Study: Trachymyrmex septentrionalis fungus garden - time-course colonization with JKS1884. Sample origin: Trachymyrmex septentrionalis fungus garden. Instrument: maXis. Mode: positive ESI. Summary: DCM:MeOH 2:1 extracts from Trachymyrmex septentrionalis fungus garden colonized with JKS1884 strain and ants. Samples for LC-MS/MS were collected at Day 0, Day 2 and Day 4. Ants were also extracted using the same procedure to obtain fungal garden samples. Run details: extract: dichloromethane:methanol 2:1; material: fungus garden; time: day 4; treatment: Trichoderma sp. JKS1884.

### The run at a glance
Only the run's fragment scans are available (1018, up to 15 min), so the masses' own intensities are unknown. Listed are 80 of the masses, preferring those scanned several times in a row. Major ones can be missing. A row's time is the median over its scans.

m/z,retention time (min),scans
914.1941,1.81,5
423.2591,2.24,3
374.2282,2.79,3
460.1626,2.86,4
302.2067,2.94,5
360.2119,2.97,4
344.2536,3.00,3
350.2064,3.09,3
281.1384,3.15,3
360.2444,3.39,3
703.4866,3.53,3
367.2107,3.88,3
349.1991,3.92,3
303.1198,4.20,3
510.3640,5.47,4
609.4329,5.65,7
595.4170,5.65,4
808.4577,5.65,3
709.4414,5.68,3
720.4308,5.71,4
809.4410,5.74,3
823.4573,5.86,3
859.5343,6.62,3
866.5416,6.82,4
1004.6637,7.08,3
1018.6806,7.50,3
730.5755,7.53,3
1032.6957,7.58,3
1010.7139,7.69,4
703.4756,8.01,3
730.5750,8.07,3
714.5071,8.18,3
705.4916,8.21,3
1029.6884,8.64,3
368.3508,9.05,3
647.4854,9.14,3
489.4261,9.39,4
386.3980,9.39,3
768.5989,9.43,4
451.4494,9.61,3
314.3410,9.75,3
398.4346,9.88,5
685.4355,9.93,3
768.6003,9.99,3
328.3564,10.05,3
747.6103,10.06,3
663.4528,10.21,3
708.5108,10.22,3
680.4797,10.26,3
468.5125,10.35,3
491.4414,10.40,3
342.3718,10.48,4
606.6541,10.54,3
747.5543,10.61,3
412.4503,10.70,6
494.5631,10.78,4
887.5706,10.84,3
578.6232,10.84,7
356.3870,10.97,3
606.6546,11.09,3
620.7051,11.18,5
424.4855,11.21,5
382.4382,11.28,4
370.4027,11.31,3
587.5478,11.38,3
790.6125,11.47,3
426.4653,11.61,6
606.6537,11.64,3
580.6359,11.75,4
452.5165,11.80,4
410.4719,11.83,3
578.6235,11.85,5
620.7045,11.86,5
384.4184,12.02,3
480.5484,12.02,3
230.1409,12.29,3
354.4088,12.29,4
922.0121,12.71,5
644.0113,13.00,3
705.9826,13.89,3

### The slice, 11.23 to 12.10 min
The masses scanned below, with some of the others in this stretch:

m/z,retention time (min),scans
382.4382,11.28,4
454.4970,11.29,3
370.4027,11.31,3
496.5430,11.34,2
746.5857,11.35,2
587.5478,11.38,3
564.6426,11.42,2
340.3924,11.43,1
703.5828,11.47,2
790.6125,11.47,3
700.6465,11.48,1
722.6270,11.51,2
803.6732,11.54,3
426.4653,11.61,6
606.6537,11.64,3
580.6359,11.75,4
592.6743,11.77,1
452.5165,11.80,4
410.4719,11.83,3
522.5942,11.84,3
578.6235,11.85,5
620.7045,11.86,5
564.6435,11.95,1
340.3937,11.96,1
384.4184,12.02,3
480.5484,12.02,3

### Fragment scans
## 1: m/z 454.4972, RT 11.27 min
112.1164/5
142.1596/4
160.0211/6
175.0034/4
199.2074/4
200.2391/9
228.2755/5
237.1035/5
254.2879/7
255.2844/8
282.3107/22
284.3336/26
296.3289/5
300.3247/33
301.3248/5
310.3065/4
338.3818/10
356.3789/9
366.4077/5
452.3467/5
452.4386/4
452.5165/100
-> Ion formula probably C30H64NO+. This scan alone may not settle the call.

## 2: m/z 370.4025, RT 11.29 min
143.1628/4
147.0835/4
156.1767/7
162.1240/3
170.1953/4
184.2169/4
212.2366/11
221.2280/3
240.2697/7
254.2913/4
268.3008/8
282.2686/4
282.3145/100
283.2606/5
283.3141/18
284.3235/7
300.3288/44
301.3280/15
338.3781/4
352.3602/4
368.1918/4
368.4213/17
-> Ion formula probably C24H52NO+. This scan alone may not settle the call.

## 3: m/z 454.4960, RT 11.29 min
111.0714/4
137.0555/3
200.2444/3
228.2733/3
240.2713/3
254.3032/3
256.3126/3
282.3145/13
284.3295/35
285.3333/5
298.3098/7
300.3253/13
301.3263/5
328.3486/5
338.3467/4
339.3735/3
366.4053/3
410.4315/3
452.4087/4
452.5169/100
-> Ion formula probably C30H64NO+. This scan alone may not settle the call. Much of the strong signal is not assigned to this ion.

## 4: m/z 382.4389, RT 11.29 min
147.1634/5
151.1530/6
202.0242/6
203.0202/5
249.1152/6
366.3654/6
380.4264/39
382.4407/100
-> Ion formula probably C26H56N+.

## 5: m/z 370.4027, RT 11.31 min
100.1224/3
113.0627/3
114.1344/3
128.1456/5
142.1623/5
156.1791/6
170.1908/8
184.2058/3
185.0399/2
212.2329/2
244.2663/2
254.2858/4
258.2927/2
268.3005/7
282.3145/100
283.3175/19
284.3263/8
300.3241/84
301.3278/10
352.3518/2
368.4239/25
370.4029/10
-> Ion formula probably C24H52NO+. This scan alone may not settle the call.

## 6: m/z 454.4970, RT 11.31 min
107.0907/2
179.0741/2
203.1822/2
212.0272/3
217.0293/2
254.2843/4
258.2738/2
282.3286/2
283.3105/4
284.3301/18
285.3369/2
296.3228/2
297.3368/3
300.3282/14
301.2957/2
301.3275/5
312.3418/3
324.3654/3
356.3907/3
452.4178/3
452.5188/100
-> Ion formula probably C30H64NO+. This scan alone may not settle the call. Much of the strong signal is not assigned to this ion.

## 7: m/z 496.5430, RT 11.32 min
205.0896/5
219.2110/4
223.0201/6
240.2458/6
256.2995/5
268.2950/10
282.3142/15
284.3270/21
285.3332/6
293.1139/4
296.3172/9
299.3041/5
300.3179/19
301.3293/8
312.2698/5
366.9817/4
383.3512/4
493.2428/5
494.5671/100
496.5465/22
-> The ion is C33H70NO+. This scan alone may not settle the call. Much of the strong signal is not assigned to this ion.

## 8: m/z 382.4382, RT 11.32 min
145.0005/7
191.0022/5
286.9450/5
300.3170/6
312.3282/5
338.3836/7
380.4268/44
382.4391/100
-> Candidate ion formulas, none certain: C26H56N+, score 0.09. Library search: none.

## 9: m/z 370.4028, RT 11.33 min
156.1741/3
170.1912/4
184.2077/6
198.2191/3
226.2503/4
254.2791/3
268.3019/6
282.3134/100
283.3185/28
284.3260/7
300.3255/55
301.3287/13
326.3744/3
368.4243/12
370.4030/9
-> Ion formula probably C24H52NO+. This scan alone may not settle the call.

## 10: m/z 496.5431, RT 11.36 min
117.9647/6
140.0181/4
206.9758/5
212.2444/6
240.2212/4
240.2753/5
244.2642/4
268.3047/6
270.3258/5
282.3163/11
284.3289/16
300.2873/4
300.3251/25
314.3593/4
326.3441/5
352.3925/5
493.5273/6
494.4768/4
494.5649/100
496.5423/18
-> The ion is C33H70NO+. This scan alone may not settle the call.

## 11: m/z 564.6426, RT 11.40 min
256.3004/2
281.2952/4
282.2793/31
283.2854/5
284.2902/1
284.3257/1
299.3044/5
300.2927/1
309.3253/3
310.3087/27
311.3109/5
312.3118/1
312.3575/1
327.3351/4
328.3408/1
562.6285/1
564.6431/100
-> Ion formula probably C39H82N+. This scan alone may not settle the call.

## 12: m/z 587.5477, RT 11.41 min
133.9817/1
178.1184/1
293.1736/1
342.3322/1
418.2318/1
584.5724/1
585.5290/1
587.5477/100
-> The ion is C36H72N2NaO2+. Another ion of the same compound would help confirm this.

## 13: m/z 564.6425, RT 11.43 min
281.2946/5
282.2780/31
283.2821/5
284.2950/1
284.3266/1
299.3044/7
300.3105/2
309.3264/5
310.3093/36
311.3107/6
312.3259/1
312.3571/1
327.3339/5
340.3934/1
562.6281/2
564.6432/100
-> Ion formula probably C39H82N+. This scan alone may not settle the call.

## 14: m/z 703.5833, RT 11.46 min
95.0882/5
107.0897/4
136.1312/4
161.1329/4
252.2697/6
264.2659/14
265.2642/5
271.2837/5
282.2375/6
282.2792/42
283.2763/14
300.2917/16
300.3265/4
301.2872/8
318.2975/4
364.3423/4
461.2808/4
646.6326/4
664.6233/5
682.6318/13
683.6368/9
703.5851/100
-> Likely the lipid HexCer 33:1;O2 (C39H75NO8, [M+NH4]+).
Peak assignments: m/z 161.1329 C12H17+ | m/z 252.2697 C17H34N+ | m/z 265.2642 C17H33N2+ | m/z 282.2375 C21H30+• | m/z 282.2792 C18H36NO+ | m/z 283.2763 C17H35N2O+ | m/z 300.2917 C18H38NO2+ | m/z 300.3265 C19H42NO+ | m/z 301.2872 C17H37N2O2+ | m/z 703.5851 C39H79N2O8+ precursor

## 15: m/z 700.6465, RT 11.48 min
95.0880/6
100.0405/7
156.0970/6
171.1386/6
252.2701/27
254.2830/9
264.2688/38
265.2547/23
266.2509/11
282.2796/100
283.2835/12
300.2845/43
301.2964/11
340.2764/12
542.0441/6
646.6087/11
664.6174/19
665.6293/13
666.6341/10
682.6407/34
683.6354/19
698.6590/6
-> Likely formula C42H85NO6 ([M+H]+, ion C42H86NO6+).
Peak assignments: m/z 100.0405 C4H6NO2+ | m/z 171.1386 C10H19O2+ | m/z 252.2701 C17H34N+ | m/z 264.2688 C18H34N+ | m/z 265.2547 C18H33O+ | m/z 266.2509 C17H32NO+ | m/z 282.2796 C18H36NO+ | m/z 300.2845 C22H36+• | m/z 340.2764 C24H36O+• | m/z 682.6407 C42H84NO5+ loss of H2O

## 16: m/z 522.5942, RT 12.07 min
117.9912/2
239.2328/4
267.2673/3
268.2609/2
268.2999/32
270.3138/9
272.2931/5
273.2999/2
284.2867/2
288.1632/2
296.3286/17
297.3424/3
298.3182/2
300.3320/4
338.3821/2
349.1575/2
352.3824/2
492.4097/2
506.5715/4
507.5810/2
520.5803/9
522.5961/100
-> Ion formula probably C36H76N+.

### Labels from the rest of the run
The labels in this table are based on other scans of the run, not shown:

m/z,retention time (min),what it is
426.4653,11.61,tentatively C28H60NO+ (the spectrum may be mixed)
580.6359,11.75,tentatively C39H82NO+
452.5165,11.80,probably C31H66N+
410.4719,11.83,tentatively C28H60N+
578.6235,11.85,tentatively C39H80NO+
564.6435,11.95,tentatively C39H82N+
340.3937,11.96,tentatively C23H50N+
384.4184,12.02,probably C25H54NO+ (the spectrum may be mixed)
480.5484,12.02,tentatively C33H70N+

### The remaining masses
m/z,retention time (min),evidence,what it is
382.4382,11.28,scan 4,tentatively C26H56N+
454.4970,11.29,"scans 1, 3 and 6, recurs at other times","tentatively C30H64NO+ (perhaps background, or a peak's tail)"
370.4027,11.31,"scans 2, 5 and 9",tentatively C24H52NO+
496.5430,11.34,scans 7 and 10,probably C33H70NO+ (the spectrum may be mixed)
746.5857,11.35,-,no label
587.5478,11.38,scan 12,probably C36H72N2NaO2+
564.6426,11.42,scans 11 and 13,tentatively C39H82N+
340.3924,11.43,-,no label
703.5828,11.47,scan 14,"likely HexCer 33:1;O2, C39H75NO8 [M+NH4]+"
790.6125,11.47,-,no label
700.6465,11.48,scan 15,probably C42H85NO6 [M+H]+
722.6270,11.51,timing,probably [M+Na]+ of the molecule that gives 700.6465 (C42H85NO6)
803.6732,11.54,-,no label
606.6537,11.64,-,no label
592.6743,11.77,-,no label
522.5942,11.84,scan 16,tentatively C36H76N+
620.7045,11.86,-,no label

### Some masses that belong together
- At 11.48 min, 2 masses probably come from one molecule, C42H85NO6: 700.6465 [M+H]+ and 722.6270 [M+Na]+.